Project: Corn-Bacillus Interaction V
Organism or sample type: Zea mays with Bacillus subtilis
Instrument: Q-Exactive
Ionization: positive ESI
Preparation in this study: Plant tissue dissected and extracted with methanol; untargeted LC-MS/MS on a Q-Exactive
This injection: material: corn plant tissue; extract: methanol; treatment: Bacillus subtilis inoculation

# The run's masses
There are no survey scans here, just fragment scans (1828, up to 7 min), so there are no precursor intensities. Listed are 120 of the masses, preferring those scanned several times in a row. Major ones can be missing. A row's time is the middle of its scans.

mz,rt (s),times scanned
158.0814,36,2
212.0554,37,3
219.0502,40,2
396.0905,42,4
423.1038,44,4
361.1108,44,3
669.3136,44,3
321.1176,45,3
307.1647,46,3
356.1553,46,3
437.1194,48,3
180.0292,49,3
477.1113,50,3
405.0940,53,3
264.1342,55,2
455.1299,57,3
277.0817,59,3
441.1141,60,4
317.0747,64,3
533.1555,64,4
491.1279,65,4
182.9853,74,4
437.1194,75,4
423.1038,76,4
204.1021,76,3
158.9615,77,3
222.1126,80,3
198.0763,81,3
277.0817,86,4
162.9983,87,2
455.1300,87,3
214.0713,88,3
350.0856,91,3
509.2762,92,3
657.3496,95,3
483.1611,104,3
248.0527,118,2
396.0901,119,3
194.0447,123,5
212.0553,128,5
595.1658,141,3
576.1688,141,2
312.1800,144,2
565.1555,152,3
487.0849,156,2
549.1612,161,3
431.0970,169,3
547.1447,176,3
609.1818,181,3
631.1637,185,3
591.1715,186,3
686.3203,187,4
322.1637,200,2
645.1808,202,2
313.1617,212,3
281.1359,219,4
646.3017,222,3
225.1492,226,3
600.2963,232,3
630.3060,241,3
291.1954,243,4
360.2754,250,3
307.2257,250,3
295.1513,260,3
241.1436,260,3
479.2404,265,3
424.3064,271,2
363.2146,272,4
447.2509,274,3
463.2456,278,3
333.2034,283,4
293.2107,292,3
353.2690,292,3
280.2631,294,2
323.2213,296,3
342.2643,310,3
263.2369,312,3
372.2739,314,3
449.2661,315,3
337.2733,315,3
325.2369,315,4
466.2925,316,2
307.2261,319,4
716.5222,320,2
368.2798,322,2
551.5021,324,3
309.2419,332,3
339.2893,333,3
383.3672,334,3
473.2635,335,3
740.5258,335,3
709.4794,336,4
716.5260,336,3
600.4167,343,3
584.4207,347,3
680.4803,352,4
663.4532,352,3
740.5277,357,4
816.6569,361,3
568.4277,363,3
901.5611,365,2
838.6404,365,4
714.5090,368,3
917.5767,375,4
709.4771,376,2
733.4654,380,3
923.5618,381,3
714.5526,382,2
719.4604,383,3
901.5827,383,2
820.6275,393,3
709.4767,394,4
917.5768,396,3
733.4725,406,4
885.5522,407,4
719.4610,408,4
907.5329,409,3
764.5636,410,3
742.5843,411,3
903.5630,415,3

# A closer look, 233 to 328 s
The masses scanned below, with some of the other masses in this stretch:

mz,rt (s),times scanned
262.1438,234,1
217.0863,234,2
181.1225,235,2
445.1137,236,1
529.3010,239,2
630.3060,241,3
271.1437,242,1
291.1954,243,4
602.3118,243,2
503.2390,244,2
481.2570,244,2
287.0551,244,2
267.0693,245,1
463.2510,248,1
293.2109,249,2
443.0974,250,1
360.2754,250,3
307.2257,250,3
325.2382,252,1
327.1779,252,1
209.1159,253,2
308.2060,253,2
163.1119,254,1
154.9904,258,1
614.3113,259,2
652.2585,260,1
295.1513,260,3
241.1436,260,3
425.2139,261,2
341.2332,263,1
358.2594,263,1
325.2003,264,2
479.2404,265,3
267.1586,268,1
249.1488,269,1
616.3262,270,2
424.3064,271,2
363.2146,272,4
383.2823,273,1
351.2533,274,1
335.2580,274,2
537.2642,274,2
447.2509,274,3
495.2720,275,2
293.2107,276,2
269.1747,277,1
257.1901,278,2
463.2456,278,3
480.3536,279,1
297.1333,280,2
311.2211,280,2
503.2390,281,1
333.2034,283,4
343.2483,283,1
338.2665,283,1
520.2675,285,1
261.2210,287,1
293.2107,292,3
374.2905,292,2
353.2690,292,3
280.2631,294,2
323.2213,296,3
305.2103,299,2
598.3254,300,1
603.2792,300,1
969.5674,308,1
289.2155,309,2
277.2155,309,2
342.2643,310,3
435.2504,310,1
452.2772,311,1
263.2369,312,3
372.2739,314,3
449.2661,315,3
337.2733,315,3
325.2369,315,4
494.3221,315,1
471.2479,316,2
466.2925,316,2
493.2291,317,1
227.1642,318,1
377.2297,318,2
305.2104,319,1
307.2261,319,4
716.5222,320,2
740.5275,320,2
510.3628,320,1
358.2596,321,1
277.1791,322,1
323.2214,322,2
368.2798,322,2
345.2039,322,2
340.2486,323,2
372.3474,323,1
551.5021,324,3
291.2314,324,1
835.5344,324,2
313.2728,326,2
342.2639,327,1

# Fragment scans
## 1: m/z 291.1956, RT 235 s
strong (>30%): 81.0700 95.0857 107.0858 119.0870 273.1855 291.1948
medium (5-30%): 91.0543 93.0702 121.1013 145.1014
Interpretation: Ion formula C18H27O3+; adduct and structure open.

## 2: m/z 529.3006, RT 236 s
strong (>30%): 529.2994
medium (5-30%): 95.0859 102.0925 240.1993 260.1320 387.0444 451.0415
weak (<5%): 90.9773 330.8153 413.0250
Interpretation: By mass alone: 95.0859 C7H11+.

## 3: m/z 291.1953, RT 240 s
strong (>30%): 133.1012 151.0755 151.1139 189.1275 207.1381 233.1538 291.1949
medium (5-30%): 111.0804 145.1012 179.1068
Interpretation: Ion formula C18H27O3+; adduct and structure open. (p = 1.00).
Fragment ions: m/z 291.1949 precursor | m/z 233.1538 C15H21O2+ (loss of C3H6O) | m/z 207.1381 C13H19O2+ (loss of C5H8O) | m/z 189.1275 C13H17O+ (loss of C5H10O2) | m/z 179.1068 C11H15O2+ (loss of C7H12O) | m/z 151.0755 C9H11O2+ (loss of C9H16O) | m/z 145.1012 C11H13+ (loss of C7H14O3) | m/z 133.1012 C10H13+ (loss of C8H14O3) | m/z 111.0804 C7H11O+ (loss of C11H16O2)

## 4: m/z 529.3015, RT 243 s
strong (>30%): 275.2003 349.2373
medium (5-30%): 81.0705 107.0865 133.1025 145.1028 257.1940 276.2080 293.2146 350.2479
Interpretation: C27H45O10+; most likely C27H44O10 as [M+H]+. No structure assigned. (p = 0.94). Likely class: Fatty Acyls.
Fragment ions: m/z 349.2373 C21H33O4+ (loss of C6H12O6) | m/z 276.2080 C18H28O2+• | m/z 275.2003 C18H27O2+ | m/z 81.0705 C6H9+
Possible structures for C27H44O10 [M+H]+ (probability): 13% CCC=CCC1C(=O)C=CC1CCCCCCCC(=O)OCC(O)COC1OC(CO)C(O)C(O)C1O | 87% not listed

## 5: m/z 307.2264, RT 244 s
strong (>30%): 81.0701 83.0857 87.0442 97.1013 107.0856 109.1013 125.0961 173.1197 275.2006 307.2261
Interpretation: Ion formula C19H31O3+; adduct and structure open. (p = 1.00).
Fragment ions: m/z 307.2261 precursor | m/z 275.2006 C18H27O2+ (loss of CH4O) | m/z 125.0961 C8H13O+ (loss of C11H18O2) | m/z 109.1013 C8H13+ (loss of C11H18O3) | m/z 107.0856 C8H11+ | m/z 97.1013 C7H13+ | m/z 87.0442 C4H7O2+ | m/z 83.0857 C6H11+ | m/z 81.0701 C6H9+

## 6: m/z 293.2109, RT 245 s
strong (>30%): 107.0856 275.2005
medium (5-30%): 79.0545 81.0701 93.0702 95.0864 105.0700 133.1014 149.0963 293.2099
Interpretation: Ion formula C18H29O3+; adduct and structure open. (p = 1.00). Likely class: Fatty Acyls.
Fragment ions: m/z 293.2099 precursor | m/z 275.2005 C18H27O2+ (loss of H2O) | m/z 149.0963 C10H13O+ (loss of C8H16O2) | m/z 133.1014 C10H13+ (loss of C8H16O3) | m/z 107.0856 C8H11+ (loss of C10H18O3) | m/z 105.0700 C8H9+ (loss of C10H20O3) | m/z 95.0864 C7H11+ (loss of C11H18O3) | m/z 93.0702 C7H9+ | m/z 81.0701 C6H9+ | m/z 79.0545 C6H7+

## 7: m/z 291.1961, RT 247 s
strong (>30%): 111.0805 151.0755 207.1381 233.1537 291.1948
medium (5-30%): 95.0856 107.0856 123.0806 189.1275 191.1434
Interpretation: Ion formula C18H27O3+; adduct and structure open. (p = 0.99).
Fragment ions: m/z 291.1948 precursor | m/z 233.1537 C15H21O2+ (loss of C3H6O) | m/z 207.1381 C13H19O2+ (loss of C5H8O) | m/z 191.1434 C13H19O+ (loss of C5H8O2) | m/z 189.1275 C13H17O+ (loss of C5H10O2) | m/z 151.0755 C9H11O2+ (loss of C9H16O) | m/z 123.0806 C8H11O+ (loss of C10H16O2) | m/z 111.0805 C7H11O+ (loss of C11H16O2) | m/z 107.0856 C8H11+ (loss of C10H16O3) | m/z 95.0856 C7H11+ (loss of C11H16O3)

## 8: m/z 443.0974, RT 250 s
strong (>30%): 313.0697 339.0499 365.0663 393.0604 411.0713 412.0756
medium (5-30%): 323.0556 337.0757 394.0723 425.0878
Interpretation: C22H19O10+; most likely C22H18O10 as [M+H]+. No structure assigned. (p = 0.91).
Fragment ions: m/z 425.0878 C22H17O9+ (loss of H2O) | m/z 411.0713 C21H15O9+ (loss of CH4O) | m/z 393.0604 C21H13O8+ | m/z 365.0663 C20H13O7+ (loss of C2H6O3) | m/z 339.0499 C18H11O7+ (loss of C4H8O3) | m/z 323.0556 C18H11O6+ (loss of C4H8O4) | m/z 313.0697 C17H13O6+ (loss of C5H6O4)

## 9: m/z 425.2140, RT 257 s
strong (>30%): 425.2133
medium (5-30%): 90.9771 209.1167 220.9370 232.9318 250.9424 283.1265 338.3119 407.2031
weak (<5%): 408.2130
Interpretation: Precursor loses H2O to 407.2031.

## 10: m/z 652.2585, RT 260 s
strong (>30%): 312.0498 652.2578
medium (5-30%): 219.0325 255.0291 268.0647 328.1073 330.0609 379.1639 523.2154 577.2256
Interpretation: Precursor loses C2H5NO2 to 577.2256, C5H7NO3 to 523.2154.

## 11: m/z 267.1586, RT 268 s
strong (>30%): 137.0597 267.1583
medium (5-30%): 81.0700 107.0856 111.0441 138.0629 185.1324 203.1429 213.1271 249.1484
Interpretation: Ion formula C15H23O4+; adduct and structure open. (p = 1.00).
Fragment ions: m/z 267.1583 precursor | m/z 249.1484 C15H21O3+ (loss of H2O) | m/z 213.1271 C15H17O+ (loss of 3 H2O) | m/z 203.1429 C14H19O+ (loss of CH2O2 + H2O) | m/z 185.1324 C14H17+ | m/z 137.0597 C8H9O2+ (loss of C7H14O2) | m/z 111.0441 C6H7O2+ (loss of C9H16O2) | m/z 107.0856 C8H11+ (loss of C7H12O4) | m/z 81.0700 C6H9+ (loss of C9H14O4)

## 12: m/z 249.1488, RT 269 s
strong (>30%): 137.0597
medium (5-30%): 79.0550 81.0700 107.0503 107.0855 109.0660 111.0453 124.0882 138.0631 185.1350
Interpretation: Ion formula C15H21O3+; adduct and structure open. May be an in-source fragment. (p = 0.91).
Fragment ions: m/z 137.0597 C8H9O2+ (loss of C7H12O) | m/z 107.0855 C8H11+ (loss of C7H10O3) | m/z 81.0700 C6H9+ (loss of C9H12O3) | m/z 79.0550 C6H7+ (loss of C9H14O3)

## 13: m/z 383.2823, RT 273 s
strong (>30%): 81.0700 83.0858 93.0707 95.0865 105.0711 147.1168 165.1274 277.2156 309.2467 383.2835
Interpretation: By mass alone: 147.1168 C11H15+, 93.0707 C7H9+, 83.0858 C6H11+, 81.0700 C6H9+.

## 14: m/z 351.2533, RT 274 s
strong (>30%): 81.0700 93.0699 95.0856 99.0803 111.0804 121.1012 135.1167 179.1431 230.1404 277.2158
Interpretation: Ion formula C21H35O4+; adduct and structure open. (p = 1.00).
Fragment ions: m/z 277.2158 C18H29O2+ (loss of C3H6O2) | m/z 179.1431 C12H19O+ (loss of C9H16O3) | m/z 135.1167 C10H15+ | m/z 121.1012 C9H13+ | m/z 111.0804 C7H11O+ | m/z 99.0803 C6H11O+ | m/z 95.0856 C7H11+ | m/z 93.0699 C7H9+ | m/z 81.0700 C6H9+

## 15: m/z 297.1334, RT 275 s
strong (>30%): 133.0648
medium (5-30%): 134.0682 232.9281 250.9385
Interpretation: C15H21O6+; most likely C15H20O6 as [M+H]+. No structure assigned. (p = 0.93).
Fragment ions: m/z 133.0648 C9H9O+ (loss of C6H12O5)

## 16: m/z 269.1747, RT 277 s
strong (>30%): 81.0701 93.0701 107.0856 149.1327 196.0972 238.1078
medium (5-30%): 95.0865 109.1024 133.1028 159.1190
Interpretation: Ion formula probably C15H25O4+.

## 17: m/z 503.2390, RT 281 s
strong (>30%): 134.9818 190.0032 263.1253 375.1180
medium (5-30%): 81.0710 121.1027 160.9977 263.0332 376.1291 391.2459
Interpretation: Ion formula probably C24H40O9P+. This ion alone may not settle the call.

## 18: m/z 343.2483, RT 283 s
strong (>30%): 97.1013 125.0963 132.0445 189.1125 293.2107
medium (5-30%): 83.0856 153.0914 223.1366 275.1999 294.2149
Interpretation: C19H35O5+; most likely C19H34O5 as [M+H]+. No structure assigned. (p = 0.92). Likely class: Fatty Acyls.
Fragment ions: m/z 293.2107 C18H29O3+ | m/z 275.1999 C18H27O2+ | m/z 189.1125 C9H17O4+ (loss of C10H18O) | m/z 153.0914 C9H13O2+ (loss of C10H22O3) | m/z 125.0963 C8H13O+ | m/z 97.1013 C7H13+ | m/z 83.0856 C6H11+

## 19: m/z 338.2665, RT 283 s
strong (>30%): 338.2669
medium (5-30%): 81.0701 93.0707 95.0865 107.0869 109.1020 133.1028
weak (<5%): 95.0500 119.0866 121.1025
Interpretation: Ion formula C18H37NNaO3+; adduct and structure open. This ion alone may not settle the call. (p = 0.98).
Fragment ions: m/z 338.2669 precursor | m/z 109.1020 C8H13+ | m/z 95.0865 C7H11+ | m/z 95.0500 C6H7O+ | m/z 93.0707 C7H9+ | m/z 81.0701 C6H9+

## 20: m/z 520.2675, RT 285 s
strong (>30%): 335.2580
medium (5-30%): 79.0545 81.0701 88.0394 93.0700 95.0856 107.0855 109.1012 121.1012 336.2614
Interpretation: Ion formula C24H43NO9P+; adduct and structure open. (p = 0.99).
Fragment ions: m/z 335.2580 C21H35O3+ (loss of C3H8NO6P) | m/z 121.1012 C9H13+ | m/z 109.1012 C8H13+ | m/z 107.0855 C8H11+ | m/z 95.0856 C7H11+ | m/z 93.0700 C7H9+ | m/z 88.0394 C3H6NO2+ | m/z 81.0701 C6H9+ | m/z 79.0545 C6H7+

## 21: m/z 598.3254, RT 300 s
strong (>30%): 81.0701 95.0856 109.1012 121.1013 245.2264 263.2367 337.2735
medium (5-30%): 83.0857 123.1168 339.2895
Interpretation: Tentatively the lipid SQMG 18:2 (C27H48O11S, [M+NH4]+). (p = 0.57).
Fragment ions: m/z 339.2895 C21H39O3+ | m/z 337.2735 C21H37O3+ | m/z 263.2367 C18H31O+ | m/z 245.2264 C18H29+ | m/z 123.1168 C9H15+ | m/z 121.1013 C9H13+ | m/z 109.1012 C8H13+ | m/z 95.0856 C7H11+ | m/z 83.0857 C6H11+ | m/z 81.0701 C6H9+

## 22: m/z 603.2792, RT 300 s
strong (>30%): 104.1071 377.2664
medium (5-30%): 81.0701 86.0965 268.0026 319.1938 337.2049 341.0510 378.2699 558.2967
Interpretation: Appears at about the same time as scan 21, and the two masses fit one molecule, C27H48O11S, as [M+NH4]+ there and [M+Na]+ here. Going by this scan only: By mass alone: 104.1071 C5H14NO+, 86.0965 C5H12N+, 81.0701 C6H9+.

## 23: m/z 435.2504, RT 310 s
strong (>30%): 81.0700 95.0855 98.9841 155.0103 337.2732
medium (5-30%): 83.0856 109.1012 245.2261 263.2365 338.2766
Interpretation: Tentatively the lipid LPA 18:2 (C21H39O7P, [M+H]+). (p = 0.57).
Fragment ions: m/z 337.2732 C21H37O3+ (loss of H3PO4) | m/z 263.2365 C18H31O+ (loss of C3H9O6P) | m/z 245.2261 C18H29+ | m/z 155.0103 C3H8O5P+ | m/z 109.1012 C8H13+ | m/z 98.9841 H4O4P+ | m/z 95.0855 C7H11+ | m/z 83.0856 C6H11+ | m/z 81.0700 C6H9+

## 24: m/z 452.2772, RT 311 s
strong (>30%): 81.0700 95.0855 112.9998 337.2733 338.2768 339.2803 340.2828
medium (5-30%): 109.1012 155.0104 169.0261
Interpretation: Appears at about the same time as scan 23, and together they fit one molecule, C21H39O7P, as [M+H]+ there and [M+NH4]+ here. The ion is then C21H43NO7P+.
Fragment ions: m/z 169.0261 C4H10O5P+ | m/z 155.0104 C3H8O5P+ | m/z 112.9998 CH6O4P+ | m/z 109.1012 C8H13+ | m/z 95.0855 C7H11+ | m/z 81.0700 C6H9+

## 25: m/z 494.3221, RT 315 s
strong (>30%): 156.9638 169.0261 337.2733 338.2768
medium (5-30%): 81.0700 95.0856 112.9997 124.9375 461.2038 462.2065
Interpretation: Probably LPE 19:1, C24H48NO7P, as [M+H]+. (p = 0.71).
Fragment ions: m/z 337.2733 C21H37O3+ | m/z 169.0261 C4H10O5P+ | m/z 112.9997 CH6O4P+ | m/z 95.0856 C7H11+ | m/z 81.0700 C6H9+

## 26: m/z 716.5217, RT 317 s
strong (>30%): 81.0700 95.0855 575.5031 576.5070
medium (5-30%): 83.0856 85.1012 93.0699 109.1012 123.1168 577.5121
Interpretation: [M+H]+ of PE 34:2, C39H74NO8P (rule-based lipid annotation).
Fragment ions: m/z 575.5031 C37H67O4+ (loss of C2H8NO4P) | m/z 123.1168 C9H15+ | m/z 109.1012 C8H13+ | m/z 95.0855 C7H11+ | m/z 93.0699 C7H9+ | m/z 85.1012 C6H13+ | m/z 83.0856 C6H11+ | m/z 81.0700 C6H9+

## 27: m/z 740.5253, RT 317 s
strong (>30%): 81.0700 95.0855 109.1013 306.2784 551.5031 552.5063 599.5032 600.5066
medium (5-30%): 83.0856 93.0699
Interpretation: Ion formula C41H75NO8P+; adduct and structure open. (p = 1.00). Likely class: Glycerophospholipids.
Fragment ions: m/z 599.5032 C39H67O4+ (loss of C2H8NO4P) | m/z 551.5031 C35H67O4+ (loss of C6H8NO4P) | m/z 306.2784 C20H36NO+ | m/z 109.1013 C8H13+ | m/z 95.0855 C7H11+ | m/z 93.0699 C7H9+ | m/z 83.0856 C6H11+ | m/z 81.0700 C6H9+

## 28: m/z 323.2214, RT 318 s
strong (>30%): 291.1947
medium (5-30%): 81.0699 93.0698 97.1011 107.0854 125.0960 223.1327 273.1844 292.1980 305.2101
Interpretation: Ion formula C19H31O4+; adduct and structure open. (p = 1.00).
Fragment ions: m/z 305.2101 C19H29O3+ (loss of H2O) | m/z 291.1947 C18H27O3+ (loss of CH4O) | m/z 273.1844 C18H25O2+ | m/z 223.1327 C13H19O3+ (loss of C6H12O) | m/z 125.0960 C8H13O+ (loss of C11H18O3) | m/z 107.0854 C8H11+ | m/z 97.1011 C7H13+ | m/z 93.0698 C7H9+ | m/z 81.0699 C6H9+

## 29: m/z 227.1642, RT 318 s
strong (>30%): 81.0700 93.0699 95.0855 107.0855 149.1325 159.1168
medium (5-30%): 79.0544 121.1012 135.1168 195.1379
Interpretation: Ion formula C13H23O3+; adduct and structure open. (p = 1.00).
Fragment ions: m/z 195.1379 C12H19O2+ (loss of CH4O) | m/z 159.1168 C12H15+ | m/z 149.1325 C11H17+ (loss of C2H6O3) | m/z 135.1168 C10H15+ (loss of C3H8O3) | m/z 121.1012 C9H13+ (loss of C4H10O3) | m/z 107.0855 C8H11+ (loss of C5H12O3) | m/z 95.0855 C7H11+ (loss of C6H12O3) | m/z 93.0699 C7H9+ (loss of C6H14O3) | m/z 81.0700 C6H9+ (loss of C7H14O3) | m/z 79.0544 C6H7+ (loss of C7H16O3)

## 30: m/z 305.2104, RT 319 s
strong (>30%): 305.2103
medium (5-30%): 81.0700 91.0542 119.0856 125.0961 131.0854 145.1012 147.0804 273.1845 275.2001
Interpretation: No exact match. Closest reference: FA 18:3;O2 ([M+H-H2O]+ 293.2111), shifted by +12.0000 (+C). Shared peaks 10, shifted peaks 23. Ion formula C19H29O3+. Treat the relationship as a lead only.
Fragment ions: m/z 305.2103 precursor | m/z 275.2001 C18H27O2+ (loss of CH2O) | m/z 147.0804 C10H11O+ (loss of C9H18O2) | m/z 145.1012 C11H13+ (loss of C8H16O3) | m/z 131.0854 C10H11+ (loss of C9H18O3) | m/z 125.0961 C8H13O+ (loss of C11H16O2) | m/z 119.0856 C9H11+ (loss of C10H18O3) | m/z 91.0542 C7H7+ | m/z 81.0700 C6H9+

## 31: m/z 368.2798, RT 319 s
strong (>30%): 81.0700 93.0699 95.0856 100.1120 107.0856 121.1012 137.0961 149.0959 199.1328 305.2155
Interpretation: Ion formula C21H38NO4+; adduct and structure open. (p = 0.99).
Fragment ions: m/z 199.1328 C11H19O3+ (loss of C10H19NO) | m/z 149.0959 C10H13O+ | m/z 137.0961 C9H13O+ | m/z 121.1012 C9H13+ | m/z 107.0856 C8H11+ | m/z 95.0856 C7H11+ | m/z 93.0699 C7H9+ | m/z 81.0700 C6H9+

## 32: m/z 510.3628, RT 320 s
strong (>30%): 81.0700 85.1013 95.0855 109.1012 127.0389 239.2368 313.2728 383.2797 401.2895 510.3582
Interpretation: By mass alone: 109.1012 C8H13+, 95.0855 C7H11+, 85.1013 C6H13+, 81.0700 C6H9+. Formula candidates: C25H52NO9+, score 0.42. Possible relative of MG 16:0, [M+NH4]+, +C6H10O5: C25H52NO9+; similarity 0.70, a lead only.

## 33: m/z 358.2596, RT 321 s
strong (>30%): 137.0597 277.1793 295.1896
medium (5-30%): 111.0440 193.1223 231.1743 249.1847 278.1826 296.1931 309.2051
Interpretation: C19H36NO5+; most likely C19H32O5 as [M+NH4]+. No structure assigned. (p = 0.99).
Fragment ions: m/z 309.2051 C18H29O4+ | m/z 295.1896 C17H27O4+ | m/z 277.1793 C17H25O3+ | m/z 249.1847 C16H25O2+ | m/z 231.1743 C16H23O+ | m/z 193.1223 C12H17O2+ | m/z 137.0597 C8H9O2+ | m/z 111.0440 C6H7O2+
Possible structures for C19H32O5 [M+NH4]+ (probability): 38% COC(=O)CCCCCCCCCCC1(OC)OC(=O)C(C)=C1C | 62% not listed

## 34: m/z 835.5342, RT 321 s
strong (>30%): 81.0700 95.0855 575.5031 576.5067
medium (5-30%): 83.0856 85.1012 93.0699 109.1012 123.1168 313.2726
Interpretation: C43H80O13P+; most likely C43H79O13P as [M+H]+. No structure assigned. (p = 0.97). Likely class: Glycerophospholipids.
Fragment ions: m/z 575.5031 C37H67O4+ | m/z 313.2726 C19H37O3+ | m/z 123.1168 C9H15+ | m/z 109.1012 C8H13+ | m/z 95.0855 C7H11+ | m/z 93.0699 C7H9+ | m/z 85.1012 C6H13+ | m/z 83.0856 C6H11+ | m/z 81.0700 C6H9+

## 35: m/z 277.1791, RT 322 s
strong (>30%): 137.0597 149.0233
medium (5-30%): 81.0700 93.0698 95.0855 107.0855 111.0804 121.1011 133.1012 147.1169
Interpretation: Ion formula C17H25O3+; adduct and structure open. (p = 1.00).
Fragment ions: m/z 149.0233 C8H5O3+ (loss of C9H20) | m/z 147.1169 C11H15+ (loss of C6H10O3) | m/z 137.0597 C8H9O2+ (loss of C9H16O) | m/z 133.1012 C10H13+ (loss of C7H12O3) | m/z 121.1011 C9H13+ (loss of C8H12O3) | m/z 111.0804 C7H11O+ (loss of C10H14O2) | m/z 107.0855 C8H11+ (loss of C9H14O3) | m/z 95.0855 C7H11+ (loss of C10H14O3) | m/z 93.0698 C7H9+ (loss of C10H16O3) | m/z 81.0700 C6H9+ (loss of C11H16O3)

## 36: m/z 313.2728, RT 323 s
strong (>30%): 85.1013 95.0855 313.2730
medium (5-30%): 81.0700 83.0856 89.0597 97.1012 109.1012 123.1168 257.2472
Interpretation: Ion formula C19H37O3+; adduct and structure open. (p = 1.00). Likely class: Glycerolipids. May be an in-source fragment.
Fragment ions: m/z 313.2730 precursor | m/z 257.2472 C16H33O2+ (loss of C3H4O) | m/z 123.1168 C9H15+ (loss of C10H22O3) | m/z 109.1012 C8H13+ | m/z 97.1012 C7H13+ | m/z 95.0855 C7H11+ | m/z 85.1013 C6H13+ | m/z 83.0856 C6H11+ | m/z 81.0700 C6H9+

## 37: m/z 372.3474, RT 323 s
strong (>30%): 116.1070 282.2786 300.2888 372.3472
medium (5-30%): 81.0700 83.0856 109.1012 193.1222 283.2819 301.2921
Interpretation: C22H46NO3+; most likely C22H45NO3 as [M+H]+. No structure assigned. (p = 0.79).
Fragment ions: m/z 372.3472 precursor | m/z 300.2888 C18H38NO2+ (loss of C4H8O) | m/z 282.2786 C18H36NO+ (loss of C4H10O2) | m/z 116.1070 C6H14NO+ | m/z 109.1012 C8H13+ | m/z 83.0856 C6H11+ | m/z 81.0700 C6H9+

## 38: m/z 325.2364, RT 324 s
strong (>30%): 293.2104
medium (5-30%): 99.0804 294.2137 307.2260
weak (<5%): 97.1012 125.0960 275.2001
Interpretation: Ion formula C19H33O4+; adduct and structure open. (p = 1.00). Likely class: Fatty Acyls.
Fragment ions: m/z 307.2260 C19H31O3+ (loss of H2O) | m/z 293.2104 C18H29O3+ (loss of CH4O) | m/z 125.0960 C8H13O+ | m/z 99.0804 C6H11O+ | m/z 97.1012 C7H13+

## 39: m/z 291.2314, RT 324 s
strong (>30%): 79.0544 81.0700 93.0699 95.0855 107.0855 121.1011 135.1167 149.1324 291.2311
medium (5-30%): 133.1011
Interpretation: Ion formula C19H31O2+; adduct and structure open. (p = 1.00). Likely class: Fatty Acyls.
Fragment ions: m/z 291.2311 precursor | m/z 149.1324 C11H17+ (loss of C8H14O2) | m/z 135.1167 C10H15+ (loss of C9H16O2) | m/z 133.1011 C10H13+ (loss of C9H18O2) | m/z 121.1011 C9H13+ (loss of C10H18O2) | m/z 107.0855 C8H11+ (loss of C11H20O2) | m/z 95.0855 C7H11+ (loss of C12H20O2) | m/z 93.0699 C7H9+ (loss of C12H22O2) | m/z 81.0700 C6H9+ | m/z 79.0544 C6H7+

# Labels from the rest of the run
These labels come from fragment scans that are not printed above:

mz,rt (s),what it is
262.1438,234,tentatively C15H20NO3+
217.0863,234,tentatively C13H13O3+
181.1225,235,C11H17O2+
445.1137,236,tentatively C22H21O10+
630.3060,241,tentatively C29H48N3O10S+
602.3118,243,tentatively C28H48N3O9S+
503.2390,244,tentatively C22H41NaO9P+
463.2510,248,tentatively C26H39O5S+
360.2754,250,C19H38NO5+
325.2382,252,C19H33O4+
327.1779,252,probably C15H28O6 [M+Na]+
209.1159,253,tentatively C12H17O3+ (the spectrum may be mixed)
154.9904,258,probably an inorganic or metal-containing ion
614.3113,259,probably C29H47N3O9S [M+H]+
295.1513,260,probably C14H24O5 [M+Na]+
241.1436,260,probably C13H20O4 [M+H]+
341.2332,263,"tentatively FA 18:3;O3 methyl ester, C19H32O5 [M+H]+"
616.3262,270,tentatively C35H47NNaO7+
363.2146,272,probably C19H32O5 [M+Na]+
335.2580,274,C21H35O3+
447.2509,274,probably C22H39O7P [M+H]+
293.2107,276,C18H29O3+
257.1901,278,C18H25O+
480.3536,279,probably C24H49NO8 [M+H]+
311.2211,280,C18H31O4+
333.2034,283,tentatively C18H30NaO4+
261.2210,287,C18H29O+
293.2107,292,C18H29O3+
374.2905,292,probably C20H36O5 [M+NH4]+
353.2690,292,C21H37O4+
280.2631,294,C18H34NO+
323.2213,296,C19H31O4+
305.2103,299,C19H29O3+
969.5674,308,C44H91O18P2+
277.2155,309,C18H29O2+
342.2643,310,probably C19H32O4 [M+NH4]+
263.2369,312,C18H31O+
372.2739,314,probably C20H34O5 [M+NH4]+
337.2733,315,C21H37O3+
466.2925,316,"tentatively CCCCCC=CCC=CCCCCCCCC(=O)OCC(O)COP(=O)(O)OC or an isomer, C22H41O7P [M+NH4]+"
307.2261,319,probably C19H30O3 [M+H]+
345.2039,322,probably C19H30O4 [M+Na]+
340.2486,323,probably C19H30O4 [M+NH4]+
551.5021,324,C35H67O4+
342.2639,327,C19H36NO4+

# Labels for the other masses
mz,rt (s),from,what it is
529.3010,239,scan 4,probably C27H44O10 [M+H]+
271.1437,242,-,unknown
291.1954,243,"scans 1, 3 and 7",probably C18H27O3+
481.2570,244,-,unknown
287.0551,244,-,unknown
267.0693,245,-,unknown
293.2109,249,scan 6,C18H29O3+
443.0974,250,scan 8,probably C22H18O10 [M+H]+
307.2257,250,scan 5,C19H31O3+
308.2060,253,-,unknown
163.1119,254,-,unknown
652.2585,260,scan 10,unknown
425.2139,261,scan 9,unknown
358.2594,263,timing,probably [M+NH4]+ of the molecule that gives 341.2332 (tentatively FA 18:3;O3 methyl ester)
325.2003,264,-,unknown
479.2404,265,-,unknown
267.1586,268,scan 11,C15H23O4+
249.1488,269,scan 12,probably C15H21O3+
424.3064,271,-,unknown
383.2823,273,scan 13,unknown
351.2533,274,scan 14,C21H35O4+
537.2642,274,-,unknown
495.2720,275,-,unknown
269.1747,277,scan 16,tentatively C15H25O4+
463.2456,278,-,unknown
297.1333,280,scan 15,probably C15H20O6 [M+H]+
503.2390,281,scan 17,tentatively C24H40O9P+
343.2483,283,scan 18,probably C19H34O5 [M+H]+
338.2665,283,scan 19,probably C18H37NNaO3+
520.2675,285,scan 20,C24H43NO9P+
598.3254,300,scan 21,"tentatively SQMG 18:2, C27H48O11S [M+NH4]+"
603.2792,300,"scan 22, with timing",probably [M+Na]+ of the molecule that gives 598.3254 (tentatively SQMG 18:2)
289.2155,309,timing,probably [M+H-2H2O]+ of the molecule that gives 342.2643 (C19H32O4)
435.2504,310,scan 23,"tentatively LPA 18:2, C21H39O7P [M+H]+"
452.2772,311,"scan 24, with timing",probably [M+NH4]+ of the molecule that gives 435.2504 (tentatively LPA 18:2)
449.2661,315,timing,probably [M+H]+ of the molecule that gives 466.2925 (tentatively CCCCCC=CCC=CCCCCCCCC(=O)OCC(O)COP(=O)(O)OC or an isomer)
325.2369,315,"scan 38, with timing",probably [M+H]+ of the molecule that gives 342.2643 (C19H32O4)
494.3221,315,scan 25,"likely LPE 19:1, C24H48NO7P [M+H]+"
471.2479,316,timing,probably [M+Na]+ of the molecule that gives 466.2925 (tentatively CCCCCC=CCC=CCCCCCCCC(=O)OCC(O)COP(=O)(O)OC or an isomer)
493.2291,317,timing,probably [M+2Na-H]+ of the molecule that gives 466.2925 (tentatively CCCCCC=CCC=CCCCCCCCC(=O)OCC(O)COP(=O)(O)OC or an isomer)
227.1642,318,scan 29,C13H23O3+
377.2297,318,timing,probably [M+Na]+ of the molecule that gives 372.2739 (C20H34O5)
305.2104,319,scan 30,C19H29O3+
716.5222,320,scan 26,"PE 34:2, C39H74NO8P [M+H]+"
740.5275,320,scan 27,C41H75NO8P+
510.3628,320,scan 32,unknown
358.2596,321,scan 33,probably C19H32O5 [M+NH4]+
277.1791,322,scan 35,C17H25O3+
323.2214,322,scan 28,C19H31O4+
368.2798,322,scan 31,C21H38NO4+
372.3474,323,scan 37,probably C22H45NO3 [M+H]+
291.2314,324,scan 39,C19H31O2+
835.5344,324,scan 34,probably C43H79O13P [M+H]+
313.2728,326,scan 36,C19H37O3+

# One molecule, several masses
- At 263 s, 2 masses probably come from one molecule, tentatively FA 18:3;O3 methyl ester (C19H32O5): 341.2332 [M+H]+ and 358.2594 [M+NH4]+.
- At 300 s, 2 masses probably come from one molecule, tentatively SQMG 18:2 (C27H48O11S): 598.3254 [M+NH4]+ and 603.2792 [M+Na]+.
- At 310 s, 3 masses probably come from one molecule, C19H32O4: 342.2643 [M+NH4]+, 325.2369 [M+H]+ and 289.2155 [M+H-2H2O]+.
- At 310 s, 2 masses probably come from one molecule, tentatively LPA 18:2 (C21H39O7P): 435.2504 [M+H]+ and 452.2772 [M+NH4]+.
- At 314 s, 2 masses probably come from one molecule, C20H34O5: 372.2739 [M+NH4]+ and 377.2297 [M+Na]+.
- At 316 s, 4 masses probably come from one molecule, tentatively CCCCCC=CCC=CCCCCCCCC(=O)OCC(O)COP(=O)(O)OC or an isomer (C22H41O7P): 466.2925 [M+NH4]+, 449.2661 [M+H]+, 471.2479 [M+Na]+ and 493.2291 [M+2Na-H]+.